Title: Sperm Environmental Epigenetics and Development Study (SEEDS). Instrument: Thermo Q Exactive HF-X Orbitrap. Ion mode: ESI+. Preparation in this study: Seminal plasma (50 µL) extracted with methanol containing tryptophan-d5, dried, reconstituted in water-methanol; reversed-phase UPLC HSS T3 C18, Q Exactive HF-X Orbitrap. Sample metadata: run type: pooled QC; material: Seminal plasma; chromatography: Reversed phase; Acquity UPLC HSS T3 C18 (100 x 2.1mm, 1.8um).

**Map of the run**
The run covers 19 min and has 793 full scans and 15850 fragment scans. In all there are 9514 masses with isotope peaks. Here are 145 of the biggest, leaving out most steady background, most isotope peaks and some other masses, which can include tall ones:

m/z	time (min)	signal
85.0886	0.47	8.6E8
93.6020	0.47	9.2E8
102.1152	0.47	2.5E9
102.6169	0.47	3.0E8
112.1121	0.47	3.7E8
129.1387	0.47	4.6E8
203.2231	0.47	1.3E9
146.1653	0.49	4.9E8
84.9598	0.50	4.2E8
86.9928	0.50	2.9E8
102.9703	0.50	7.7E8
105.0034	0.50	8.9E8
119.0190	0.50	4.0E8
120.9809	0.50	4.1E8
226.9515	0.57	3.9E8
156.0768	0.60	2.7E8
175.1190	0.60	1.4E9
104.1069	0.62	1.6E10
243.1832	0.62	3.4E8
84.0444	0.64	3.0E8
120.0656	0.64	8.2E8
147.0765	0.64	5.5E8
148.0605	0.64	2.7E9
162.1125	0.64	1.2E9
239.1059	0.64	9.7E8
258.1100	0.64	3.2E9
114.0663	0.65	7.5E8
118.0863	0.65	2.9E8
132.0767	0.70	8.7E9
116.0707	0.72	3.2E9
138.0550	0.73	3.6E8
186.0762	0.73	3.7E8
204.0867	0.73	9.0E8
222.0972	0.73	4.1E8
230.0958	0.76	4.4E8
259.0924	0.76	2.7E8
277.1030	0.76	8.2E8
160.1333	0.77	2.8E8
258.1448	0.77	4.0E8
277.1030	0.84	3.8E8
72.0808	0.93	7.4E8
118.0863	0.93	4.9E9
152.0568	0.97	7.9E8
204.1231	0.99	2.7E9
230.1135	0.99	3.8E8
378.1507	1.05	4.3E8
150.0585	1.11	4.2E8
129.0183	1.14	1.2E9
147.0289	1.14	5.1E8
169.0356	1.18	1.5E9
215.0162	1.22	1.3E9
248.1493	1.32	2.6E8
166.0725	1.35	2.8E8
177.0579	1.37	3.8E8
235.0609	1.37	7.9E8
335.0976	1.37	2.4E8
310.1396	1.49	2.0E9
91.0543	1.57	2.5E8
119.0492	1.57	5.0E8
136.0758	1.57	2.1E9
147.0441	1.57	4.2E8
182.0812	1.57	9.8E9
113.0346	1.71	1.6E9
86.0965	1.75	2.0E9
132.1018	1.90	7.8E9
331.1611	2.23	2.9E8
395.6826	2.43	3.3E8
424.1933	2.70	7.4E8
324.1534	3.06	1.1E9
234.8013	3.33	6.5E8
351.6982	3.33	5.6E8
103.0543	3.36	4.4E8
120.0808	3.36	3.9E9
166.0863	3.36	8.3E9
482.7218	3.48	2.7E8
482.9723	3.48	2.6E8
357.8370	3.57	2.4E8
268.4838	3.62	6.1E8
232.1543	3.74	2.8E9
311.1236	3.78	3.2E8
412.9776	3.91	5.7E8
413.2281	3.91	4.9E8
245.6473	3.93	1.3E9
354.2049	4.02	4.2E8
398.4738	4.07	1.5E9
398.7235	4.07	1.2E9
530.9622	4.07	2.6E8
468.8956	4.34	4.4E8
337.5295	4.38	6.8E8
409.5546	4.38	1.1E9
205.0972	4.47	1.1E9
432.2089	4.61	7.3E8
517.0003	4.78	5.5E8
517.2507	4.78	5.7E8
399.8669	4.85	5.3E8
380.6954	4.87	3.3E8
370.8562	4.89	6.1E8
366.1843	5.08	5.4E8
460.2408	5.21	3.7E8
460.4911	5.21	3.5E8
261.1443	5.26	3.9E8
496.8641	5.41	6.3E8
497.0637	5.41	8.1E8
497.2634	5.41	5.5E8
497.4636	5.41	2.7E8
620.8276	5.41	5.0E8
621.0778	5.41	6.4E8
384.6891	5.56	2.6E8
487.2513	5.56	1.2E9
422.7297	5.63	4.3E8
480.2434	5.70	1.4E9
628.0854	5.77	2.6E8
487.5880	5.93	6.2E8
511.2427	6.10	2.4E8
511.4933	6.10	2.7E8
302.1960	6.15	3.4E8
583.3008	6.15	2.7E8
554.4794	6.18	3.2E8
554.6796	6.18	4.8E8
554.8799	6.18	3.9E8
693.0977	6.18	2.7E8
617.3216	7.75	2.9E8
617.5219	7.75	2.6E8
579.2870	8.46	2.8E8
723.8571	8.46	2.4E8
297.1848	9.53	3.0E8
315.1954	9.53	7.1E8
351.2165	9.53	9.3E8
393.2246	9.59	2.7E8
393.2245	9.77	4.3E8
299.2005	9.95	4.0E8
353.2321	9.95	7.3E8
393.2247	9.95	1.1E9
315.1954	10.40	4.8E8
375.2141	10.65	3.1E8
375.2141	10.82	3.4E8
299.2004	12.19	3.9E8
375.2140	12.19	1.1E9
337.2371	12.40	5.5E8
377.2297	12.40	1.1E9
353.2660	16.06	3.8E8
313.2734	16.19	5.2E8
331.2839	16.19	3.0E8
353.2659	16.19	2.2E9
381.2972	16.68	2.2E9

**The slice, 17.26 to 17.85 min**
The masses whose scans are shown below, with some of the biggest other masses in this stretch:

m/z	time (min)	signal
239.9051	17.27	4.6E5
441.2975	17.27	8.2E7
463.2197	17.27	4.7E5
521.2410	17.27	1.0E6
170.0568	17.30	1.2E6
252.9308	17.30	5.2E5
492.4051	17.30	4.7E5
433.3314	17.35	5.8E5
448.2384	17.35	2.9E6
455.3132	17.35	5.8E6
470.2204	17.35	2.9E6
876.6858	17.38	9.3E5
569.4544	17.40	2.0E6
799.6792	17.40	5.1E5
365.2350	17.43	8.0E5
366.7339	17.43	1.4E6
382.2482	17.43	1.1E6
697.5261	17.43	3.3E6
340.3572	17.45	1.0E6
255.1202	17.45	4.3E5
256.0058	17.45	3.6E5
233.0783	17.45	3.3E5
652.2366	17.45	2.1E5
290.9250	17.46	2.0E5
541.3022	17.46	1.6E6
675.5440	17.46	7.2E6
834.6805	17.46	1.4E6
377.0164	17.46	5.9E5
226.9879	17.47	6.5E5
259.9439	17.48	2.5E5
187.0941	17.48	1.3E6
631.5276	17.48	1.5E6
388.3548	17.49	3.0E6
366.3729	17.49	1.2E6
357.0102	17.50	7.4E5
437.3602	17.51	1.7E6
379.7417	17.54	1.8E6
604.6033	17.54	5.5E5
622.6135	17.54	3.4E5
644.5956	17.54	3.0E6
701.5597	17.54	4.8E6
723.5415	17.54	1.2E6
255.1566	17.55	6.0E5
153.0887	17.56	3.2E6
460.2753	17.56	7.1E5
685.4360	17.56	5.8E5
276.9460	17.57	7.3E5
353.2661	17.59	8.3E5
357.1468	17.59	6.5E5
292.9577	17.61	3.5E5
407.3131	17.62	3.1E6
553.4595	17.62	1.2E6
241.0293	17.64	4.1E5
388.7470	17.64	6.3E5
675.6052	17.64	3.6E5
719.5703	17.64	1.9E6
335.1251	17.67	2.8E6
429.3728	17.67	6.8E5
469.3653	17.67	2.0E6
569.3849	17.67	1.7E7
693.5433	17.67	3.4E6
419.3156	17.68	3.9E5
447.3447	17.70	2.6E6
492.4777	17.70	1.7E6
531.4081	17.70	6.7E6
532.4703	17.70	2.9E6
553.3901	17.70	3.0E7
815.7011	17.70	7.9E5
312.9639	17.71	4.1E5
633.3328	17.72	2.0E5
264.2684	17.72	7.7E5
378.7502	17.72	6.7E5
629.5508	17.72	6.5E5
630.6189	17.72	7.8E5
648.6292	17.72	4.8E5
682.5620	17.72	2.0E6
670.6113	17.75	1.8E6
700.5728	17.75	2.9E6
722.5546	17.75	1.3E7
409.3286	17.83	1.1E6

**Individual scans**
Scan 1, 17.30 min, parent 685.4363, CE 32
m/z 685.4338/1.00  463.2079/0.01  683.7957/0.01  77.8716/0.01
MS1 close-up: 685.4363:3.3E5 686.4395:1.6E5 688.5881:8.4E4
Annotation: Composition C42H63NaO4P+; not identified further. This ion alone may not settle the call.

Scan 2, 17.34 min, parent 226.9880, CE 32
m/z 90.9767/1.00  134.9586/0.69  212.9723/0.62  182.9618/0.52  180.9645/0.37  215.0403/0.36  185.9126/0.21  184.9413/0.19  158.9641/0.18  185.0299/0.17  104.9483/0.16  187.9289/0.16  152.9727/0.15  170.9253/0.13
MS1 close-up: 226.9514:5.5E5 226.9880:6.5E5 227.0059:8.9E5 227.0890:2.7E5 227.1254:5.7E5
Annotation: Likely inorganic or metal-containing ion. Confidence 0.80. The spectrum may be mixed.

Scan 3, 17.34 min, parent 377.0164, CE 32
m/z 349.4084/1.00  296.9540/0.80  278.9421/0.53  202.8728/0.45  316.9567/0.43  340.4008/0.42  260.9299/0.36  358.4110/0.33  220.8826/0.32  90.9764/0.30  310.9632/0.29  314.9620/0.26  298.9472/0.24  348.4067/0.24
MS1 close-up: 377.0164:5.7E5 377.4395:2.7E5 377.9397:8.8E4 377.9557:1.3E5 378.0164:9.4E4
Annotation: Likely inorganic or metal-containing ion. This scan alone may not settle the call. Confidence 0.78.

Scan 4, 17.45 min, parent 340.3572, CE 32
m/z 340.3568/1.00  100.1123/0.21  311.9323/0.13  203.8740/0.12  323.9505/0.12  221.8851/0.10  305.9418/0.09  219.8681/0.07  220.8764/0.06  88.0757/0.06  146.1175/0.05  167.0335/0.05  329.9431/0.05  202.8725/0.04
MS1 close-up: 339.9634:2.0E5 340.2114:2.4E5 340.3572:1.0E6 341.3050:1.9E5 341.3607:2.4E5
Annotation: Composition C22H46NO+; not identified further. This scan alone may not settle the call.

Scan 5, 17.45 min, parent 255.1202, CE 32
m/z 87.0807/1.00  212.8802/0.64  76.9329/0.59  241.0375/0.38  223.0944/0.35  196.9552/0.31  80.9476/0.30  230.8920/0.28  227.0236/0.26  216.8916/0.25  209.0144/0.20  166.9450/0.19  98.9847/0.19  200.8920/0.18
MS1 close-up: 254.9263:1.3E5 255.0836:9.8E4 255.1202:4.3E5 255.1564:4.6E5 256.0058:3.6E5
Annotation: Neutral losses: CH4O to 223.0944. Low-mass fragments fit 87.0807 C5H11O+. The spectrum may be mixed.

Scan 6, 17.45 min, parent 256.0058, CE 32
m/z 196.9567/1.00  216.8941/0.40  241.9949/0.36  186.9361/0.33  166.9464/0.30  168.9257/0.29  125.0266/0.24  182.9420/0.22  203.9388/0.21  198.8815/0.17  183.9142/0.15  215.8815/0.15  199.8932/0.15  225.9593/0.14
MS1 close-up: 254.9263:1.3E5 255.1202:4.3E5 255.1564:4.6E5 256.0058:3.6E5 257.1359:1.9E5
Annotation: Likely inorganic or metal-containing ion. Confidence 0.80.

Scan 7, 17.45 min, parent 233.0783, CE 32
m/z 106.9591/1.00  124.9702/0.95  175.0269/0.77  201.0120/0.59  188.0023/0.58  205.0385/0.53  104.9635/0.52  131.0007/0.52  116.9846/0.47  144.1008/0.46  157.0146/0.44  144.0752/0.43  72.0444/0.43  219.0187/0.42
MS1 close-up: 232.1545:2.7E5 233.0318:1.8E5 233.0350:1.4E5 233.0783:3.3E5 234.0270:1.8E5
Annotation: Low-mass fragments fit 72.0444 C3H6NO+. The spectrum may be mixed.

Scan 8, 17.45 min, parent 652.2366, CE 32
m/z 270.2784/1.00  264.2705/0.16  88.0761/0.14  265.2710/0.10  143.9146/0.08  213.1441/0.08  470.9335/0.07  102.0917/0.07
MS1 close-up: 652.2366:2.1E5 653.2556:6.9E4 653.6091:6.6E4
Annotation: Low-mass fragments fit 102.0917 C5H12NO+, 88.0761 C4H10NO+.

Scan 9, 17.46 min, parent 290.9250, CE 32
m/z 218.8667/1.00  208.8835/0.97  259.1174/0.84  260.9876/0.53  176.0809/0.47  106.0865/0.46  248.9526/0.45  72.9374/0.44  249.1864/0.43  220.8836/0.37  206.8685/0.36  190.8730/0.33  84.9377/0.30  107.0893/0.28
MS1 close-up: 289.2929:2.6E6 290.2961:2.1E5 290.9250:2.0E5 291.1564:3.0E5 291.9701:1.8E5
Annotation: Likely inorganic or metal-containing ion. Confidence 0.80. The spectrum may be mixed.

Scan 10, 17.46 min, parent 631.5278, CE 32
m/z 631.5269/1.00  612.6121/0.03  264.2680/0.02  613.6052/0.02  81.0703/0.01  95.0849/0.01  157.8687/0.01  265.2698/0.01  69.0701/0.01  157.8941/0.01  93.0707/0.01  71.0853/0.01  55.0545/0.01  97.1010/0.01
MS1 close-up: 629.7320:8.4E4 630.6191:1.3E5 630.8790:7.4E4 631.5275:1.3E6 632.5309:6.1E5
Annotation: Low-mass fragments fit 97.1010 C7H13+, 81.0703 C6H9+, 71.0853 C5H11+, 69.0701 C5H9+, 55.0545 C4H7+.

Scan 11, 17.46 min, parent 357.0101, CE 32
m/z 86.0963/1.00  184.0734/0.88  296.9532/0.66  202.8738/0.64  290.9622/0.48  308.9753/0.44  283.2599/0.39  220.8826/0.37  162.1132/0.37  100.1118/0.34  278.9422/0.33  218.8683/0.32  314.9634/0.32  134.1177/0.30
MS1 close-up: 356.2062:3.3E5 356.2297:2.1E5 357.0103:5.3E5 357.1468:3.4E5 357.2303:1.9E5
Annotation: Likely inorganic or metal-containing ion. This scan alone may not settle the call. Confidence 0.78. The spectrum may be mixed.

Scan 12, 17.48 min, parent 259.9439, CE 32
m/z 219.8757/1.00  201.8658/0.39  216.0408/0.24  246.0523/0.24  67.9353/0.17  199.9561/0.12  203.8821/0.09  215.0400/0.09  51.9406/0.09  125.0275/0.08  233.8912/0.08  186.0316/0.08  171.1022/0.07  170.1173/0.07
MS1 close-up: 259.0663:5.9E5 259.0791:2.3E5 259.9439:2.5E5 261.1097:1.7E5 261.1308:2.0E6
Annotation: Likely inorganic or metal-containing ion. Confidence 0.80.

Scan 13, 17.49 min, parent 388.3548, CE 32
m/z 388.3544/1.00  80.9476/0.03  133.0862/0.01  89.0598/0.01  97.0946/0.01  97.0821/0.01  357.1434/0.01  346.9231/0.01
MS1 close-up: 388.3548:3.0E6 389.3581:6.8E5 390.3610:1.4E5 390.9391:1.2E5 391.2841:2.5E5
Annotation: Composition C24H47NNaO+; not identified further. This ion alone may not settle the call.

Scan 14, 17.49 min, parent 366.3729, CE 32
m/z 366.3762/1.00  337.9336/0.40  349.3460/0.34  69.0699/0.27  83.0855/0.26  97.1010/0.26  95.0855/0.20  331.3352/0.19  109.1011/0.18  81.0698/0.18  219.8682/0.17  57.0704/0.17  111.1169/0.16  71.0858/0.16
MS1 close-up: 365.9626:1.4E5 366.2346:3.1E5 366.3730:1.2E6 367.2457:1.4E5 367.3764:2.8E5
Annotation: Neutral losses: NH3 to 349.3460, H2O + NH3 to 331.3352. Low-mass fragments fit 111.1169 C8H15+, 109.1011 C8H13+, 97.1010 C7H13+, 95.0855 C7H11+, 83.0855 C6H11+, 81.0698 C6H9+, 71.0858 C5H11+, 69.0699 C5H9+, 57.0704 C4H9+.

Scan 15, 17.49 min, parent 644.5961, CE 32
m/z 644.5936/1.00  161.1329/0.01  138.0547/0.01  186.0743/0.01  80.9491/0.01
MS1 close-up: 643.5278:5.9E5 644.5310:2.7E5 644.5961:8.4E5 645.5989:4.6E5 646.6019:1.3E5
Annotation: Composition C40H79NNaO3+; not identified further. This ion alone may not settle the call.

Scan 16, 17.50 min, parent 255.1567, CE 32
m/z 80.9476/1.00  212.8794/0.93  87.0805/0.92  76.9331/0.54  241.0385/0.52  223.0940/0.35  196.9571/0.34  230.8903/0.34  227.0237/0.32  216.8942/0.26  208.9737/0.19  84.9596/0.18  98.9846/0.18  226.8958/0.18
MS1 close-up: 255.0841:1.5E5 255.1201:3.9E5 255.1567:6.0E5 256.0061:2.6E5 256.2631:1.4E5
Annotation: Low-mass fragments fit 87.0805 C5H11O+. The spectrum may be mixed.

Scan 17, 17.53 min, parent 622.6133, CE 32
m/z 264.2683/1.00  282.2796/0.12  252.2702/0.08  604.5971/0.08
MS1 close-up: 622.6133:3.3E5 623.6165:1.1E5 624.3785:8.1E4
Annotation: ceramide; Cer 18:1;O2/22:0; C40H79NO3; [M+H]+.
Peak formulas, by exact mass: 264.2683 C18H34N+ | 282.2796 C18H36NO+

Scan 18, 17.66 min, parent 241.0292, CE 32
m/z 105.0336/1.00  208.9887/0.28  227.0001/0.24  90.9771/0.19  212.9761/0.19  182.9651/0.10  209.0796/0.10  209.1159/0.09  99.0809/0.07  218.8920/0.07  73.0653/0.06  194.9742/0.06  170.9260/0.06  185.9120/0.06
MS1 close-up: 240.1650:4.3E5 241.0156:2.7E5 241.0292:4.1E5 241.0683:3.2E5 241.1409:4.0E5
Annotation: Unassigned. The spectrum may be mixed.

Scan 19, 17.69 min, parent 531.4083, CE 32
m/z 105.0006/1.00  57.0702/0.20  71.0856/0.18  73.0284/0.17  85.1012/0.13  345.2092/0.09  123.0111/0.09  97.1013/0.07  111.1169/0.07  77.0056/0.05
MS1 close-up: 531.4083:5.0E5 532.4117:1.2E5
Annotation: Level 3: C30H58O5S | [M+H]+ | CCCCCCCCCCCCOC(=O)CCSCCC(=O)OCCCCCCC(O)CCCCC or isomer The spectrum does not place double bonds or branches.
Peak formulas, by exact mass: 71.0856 C5H11+ | 73.0284 C3H5O2+ | 77.0056 C2H5OS+ | 85.1012 C6H13+ | 97.1013 C7H13+ | 105.0006 C3H5O2S+ | 111.1169 C8H15+ | 123.0111 C3H7O3S+ | 345.2092 C18H33O4S+ loss of C12H26O

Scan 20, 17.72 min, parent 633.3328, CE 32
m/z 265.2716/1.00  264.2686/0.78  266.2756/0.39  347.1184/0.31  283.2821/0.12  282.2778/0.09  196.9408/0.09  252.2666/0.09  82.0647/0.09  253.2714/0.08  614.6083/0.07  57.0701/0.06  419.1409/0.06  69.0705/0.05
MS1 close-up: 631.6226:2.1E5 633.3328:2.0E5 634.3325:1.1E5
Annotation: Low-mass fragments fit 82.0647 C5H8N+, 57.0701 C4H9+.

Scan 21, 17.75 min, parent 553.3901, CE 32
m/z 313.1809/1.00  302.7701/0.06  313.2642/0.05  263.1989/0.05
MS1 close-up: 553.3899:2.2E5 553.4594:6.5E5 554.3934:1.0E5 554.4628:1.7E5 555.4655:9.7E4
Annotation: Comes out with scan 19, and together they fit one molecule, C30H58O5S, as [M+H]+ there and [M+Na]+ here. The ion is then C30H58NaO5S+.
Peak formulas, by exact mass: 263.1989 C15H28NaO2+ | 313.1809 C15H30NaO3S+
Structure candidates for C30H58O5S [M+Na]+, most likely first: Didodecyl 3,3'-sulphinylbispropionate, CCCCCCCCCCCCOC(=O)CC[S+]([O-])CCC(=O)OCCCCCCCCCCCC (0.24) | something else (0.76)

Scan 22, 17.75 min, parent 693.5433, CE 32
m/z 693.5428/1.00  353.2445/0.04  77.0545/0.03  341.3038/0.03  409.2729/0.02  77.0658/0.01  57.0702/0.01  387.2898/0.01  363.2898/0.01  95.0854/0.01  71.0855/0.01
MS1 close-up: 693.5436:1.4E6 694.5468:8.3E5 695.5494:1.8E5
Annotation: Best ion formula, uncertain: C43H74NaO5+. Confidence 0.51.
Peak formulas, by exact mass: 57.0702 C4H9+ | 71.0855 C5H11+ | 95.0854 C7H11+ | 353.2445 C22H34NaO2+ | 363.2898 C23H39O3+ | 387.2898 C25H39O3+ | 409.2729 C25H38NaO3+ | 693.5428 precursor

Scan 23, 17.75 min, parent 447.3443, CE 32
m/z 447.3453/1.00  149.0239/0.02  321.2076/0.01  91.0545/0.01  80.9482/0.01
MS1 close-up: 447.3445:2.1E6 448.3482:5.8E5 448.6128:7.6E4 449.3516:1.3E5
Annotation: Composition C26H48NaO4+; not identified further.

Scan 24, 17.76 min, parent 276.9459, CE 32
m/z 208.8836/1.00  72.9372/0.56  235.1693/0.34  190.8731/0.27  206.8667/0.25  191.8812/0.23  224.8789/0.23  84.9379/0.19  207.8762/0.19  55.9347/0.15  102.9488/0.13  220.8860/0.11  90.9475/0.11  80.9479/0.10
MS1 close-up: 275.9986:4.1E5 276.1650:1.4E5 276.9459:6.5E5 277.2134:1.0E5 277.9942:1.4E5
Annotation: Likely inorganic or metal-containing ion. Confidence 0.80.

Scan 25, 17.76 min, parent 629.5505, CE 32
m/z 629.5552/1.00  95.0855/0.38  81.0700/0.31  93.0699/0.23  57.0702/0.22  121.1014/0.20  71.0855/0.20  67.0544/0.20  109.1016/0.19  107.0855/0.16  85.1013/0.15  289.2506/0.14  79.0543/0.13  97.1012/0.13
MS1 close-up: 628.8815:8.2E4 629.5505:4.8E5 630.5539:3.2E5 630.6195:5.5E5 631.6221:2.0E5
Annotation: Tentative formulas, best first: C41H73O4+, score 0.80. If right, neutral C41H72O4, [M+H]+. If C41H73O4+: assigned ions: 121.1014 C9H13+, 109.1016 C8H13+, 107.0855 C8H11+, 97.1012 C7H13+, 95.0855 C7H11+, 93.0699 C7H9+, 85.1013 C6H13+, 81.0700 C6H9+, 79.0543 C6H7+, 71.0855 C5H11+, 67.0544 C5H7+, 57.0702 C4H9+.

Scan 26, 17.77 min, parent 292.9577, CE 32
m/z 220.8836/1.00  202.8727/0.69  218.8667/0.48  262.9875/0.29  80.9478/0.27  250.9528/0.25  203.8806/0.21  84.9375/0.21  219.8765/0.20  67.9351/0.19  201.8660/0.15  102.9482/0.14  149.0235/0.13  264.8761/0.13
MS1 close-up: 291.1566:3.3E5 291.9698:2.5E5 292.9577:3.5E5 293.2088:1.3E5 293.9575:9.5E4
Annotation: Likely inorganic or metal-containing ion. Confidence 0.80.

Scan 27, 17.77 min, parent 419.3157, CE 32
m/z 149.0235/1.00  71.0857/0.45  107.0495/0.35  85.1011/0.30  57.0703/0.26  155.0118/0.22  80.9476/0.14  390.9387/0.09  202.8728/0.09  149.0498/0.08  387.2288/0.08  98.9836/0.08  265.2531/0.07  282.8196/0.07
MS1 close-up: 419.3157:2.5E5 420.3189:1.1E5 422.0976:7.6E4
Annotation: Tentative formulas, best first: C26H43O4+, score 0.87. If right, neutral C26H42O4, [M+H]+. If C26H43O4+: fragment formulas: 265.2531 C18H33O+, 149.0235 C8H5O3+, 107.0495 C7H7O+, 85.1011 C6H13+, 71.0857 C5H11+, 57.0703 C4H9+.

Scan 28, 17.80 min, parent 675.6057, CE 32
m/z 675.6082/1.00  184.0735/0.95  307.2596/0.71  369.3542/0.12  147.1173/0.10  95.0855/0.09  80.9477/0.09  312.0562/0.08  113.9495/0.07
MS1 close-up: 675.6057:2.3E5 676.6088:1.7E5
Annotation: Low-mass fragments fit 147.1173 C11H15+, 95.0855 C7H11+.

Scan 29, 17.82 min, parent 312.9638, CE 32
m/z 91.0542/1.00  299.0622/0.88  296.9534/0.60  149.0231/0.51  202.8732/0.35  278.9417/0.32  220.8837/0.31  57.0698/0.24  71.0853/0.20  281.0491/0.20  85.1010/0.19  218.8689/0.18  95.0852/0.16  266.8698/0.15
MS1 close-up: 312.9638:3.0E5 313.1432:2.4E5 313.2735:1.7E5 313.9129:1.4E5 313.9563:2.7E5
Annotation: Low-mass fragments fit 95.0852 C7H11+, 91.0542 C7H7+, 85.1010 C6H13+, 71.0853 C5H11+, 57.0698 C4H9+. The spectrum may be mixed.

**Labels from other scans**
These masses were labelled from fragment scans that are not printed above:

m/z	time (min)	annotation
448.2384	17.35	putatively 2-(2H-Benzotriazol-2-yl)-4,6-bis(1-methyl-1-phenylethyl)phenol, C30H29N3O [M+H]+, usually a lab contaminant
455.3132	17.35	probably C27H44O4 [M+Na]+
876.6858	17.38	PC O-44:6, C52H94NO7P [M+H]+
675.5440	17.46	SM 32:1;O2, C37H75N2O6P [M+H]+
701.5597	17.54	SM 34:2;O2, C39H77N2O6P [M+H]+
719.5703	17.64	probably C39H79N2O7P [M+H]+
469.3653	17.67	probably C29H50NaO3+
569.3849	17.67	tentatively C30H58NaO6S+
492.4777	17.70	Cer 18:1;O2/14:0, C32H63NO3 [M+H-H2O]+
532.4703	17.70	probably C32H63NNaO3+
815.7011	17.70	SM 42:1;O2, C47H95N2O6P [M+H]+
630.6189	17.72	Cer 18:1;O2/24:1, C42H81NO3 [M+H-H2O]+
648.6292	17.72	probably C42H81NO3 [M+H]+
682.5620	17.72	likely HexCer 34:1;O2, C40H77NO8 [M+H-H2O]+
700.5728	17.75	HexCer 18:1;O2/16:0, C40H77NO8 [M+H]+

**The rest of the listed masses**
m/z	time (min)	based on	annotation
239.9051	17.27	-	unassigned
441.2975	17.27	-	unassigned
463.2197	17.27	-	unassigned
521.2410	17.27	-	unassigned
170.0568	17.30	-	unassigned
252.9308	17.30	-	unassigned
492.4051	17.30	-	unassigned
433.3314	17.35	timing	probably [M+H]+ of the molecule that gives 455.3132 (C27H44O4)
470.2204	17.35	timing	probably [M+Na]+ of the molecule that gives 448.2384 (C30H29N3O), usually a lab contaminant
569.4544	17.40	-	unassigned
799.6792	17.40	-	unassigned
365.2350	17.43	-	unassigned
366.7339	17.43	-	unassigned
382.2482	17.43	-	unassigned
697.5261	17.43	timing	probably [M+Na]+ of the molecule that gives 675.5440 (SM 32:1;O2)
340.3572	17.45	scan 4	probably C22H46NO+
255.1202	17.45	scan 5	unassigned
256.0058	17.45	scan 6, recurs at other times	probably an inorganic or metal-containing ion (perhaps background, or a peak's tail)
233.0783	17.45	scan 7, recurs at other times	unassigned (perhaps background, or a peak's tail)
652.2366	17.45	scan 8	unassigned
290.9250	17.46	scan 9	probably an inorganic or metal-containing ion
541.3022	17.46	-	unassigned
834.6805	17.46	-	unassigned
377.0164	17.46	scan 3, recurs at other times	probably an inorganic or metal-containing ion (perhaps background, or a peak's tail)
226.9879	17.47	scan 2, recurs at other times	probably an inorganic or metal-containing ion (perhaps background, or a peak's tail)
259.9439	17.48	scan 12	probably an inorganic or metal-containing ion
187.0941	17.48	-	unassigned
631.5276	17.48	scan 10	unassigned
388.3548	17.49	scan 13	probably C24H47NNaO+
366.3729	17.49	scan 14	unassigned
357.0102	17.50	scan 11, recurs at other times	probably an inorganic or metal-containing ion (perhaps background, or a peak's tail)
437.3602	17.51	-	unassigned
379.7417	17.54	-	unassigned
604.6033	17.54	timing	probably [M+H-H2O]+ of the molecule that gives 622.6135 (Cer 18:1;O2/22:0)
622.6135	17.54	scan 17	Cer 18:1;O2/22:0, C40H79NO3 [M+H]+
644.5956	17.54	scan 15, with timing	probably [M+Na]+ of the molecule that gives 622.6135 (Cer 18:1;O2/22:0)
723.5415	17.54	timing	probably [M+Na]+ of the molecule that gives 701.5597 (SM 34:2;O2)
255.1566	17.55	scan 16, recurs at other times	unassigned (perhaps background, or a peak's tail)
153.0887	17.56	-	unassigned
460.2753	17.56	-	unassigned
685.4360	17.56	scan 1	probably C42H63NaO4P+
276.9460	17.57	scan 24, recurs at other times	probably an inorganic or metal-containing ion (perhaps background, or a peak's tail)
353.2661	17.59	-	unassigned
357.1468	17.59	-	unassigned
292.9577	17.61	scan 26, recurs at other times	probably an inorganic or metal-containing ion (perhaps background, or a peak's tail)
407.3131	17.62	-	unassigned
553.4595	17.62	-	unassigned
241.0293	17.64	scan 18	unassigned
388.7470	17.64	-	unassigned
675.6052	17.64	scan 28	unassigned
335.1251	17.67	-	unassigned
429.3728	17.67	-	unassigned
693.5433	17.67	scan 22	tentatively C43H74NaO5+
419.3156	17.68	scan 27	unassigned
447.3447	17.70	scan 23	probably C26H48NaO4+
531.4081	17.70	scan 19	tentatively CCCCCCCCCCCCOC(=O)CCSCCC(=O)OCCCCCCC(O)CCCCC or an isomer, C30H58O5S [M+H]+, usually a lab contaminant
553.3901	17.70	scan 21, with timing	probably [M+Na]+ of the molecule that gives 531.4081 (tentatively CCCCCCCCCCCCOC(=O)CCSCCC(=O)OCCCCCCC(O)CCCCC or an isomer), usually a lab contaminant
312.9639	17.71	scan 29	unassigned
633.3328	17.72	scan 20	unassigned
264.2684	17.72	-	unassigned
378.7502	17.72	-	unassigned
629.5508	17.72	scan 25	unassigned
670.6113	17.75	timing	probably [M+Na]+ of the molecule that gives 648.6292 (C42H81NO3)
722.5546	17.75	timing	probably [M+Na]+ of the molecule that gives 700.5728 (HexCer 18:1;O2/16:0)
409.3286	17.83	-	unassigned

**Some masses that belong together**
- At 17.35 min, 2 masses probably come from one molecule, putatively 2-(2H-Benzotriazol-2-yl)-4,6-bis(1-methyl-1-phenylethyl)phenol (C30H29N3O), usually a lab contaminant: 448.2384 [M+H]+ and 470.2204 [M+Na]+.
- At 17.35 min, 2 masses probably come from one molecule, C27H44O4: 455.3132 [M+Na]+ and 433.3314 [M+H]+.
- At 17.46 min, 2 masses probably come from one molecule, SM 32:1;O2 (C37H75N2O6P): 675.5440 [M+H]+ and 697.5261 [M+Na]+.
- At 17.54 min, 3 masses probably come from one molecule, Cer 18:1;O2/22:0 (C40H79NO3): 622.6135 [M+H]+, 644.5956 [M+Na]+ and 604.6033 [M+H-H2O]+.
- At 17.54 min, 2 masses probably come from one molecule, SM 34:2;O2 (C39H77N2O6P): 701.5597 [M+H]+ and 723.5415 [M+Na]+.
- At 17.70 min, 2 masses probably come from one molecule, tentatively CCCCCCCCCCCCOC(=O)CCSCCC(=O)OCCCCCCC(O)CCCCC or an isomer (C30H58O5S), usually a lab contaminant: 531.4081 [M+H]+ and 553.3901 [M+Na]+.
- At 17.72 min, 2 masses probably come from one molecule, C42H81NO3: 648.6292 [M+H]+ and 670.6113 [M+Na]+.
- At 17.75 min, 2 masses probably come from one molecule, HexCer 18:1;O2/16:0 (C40H77NO8): 700.5728 [M+H]+ and 722.5546 [M+Na]+.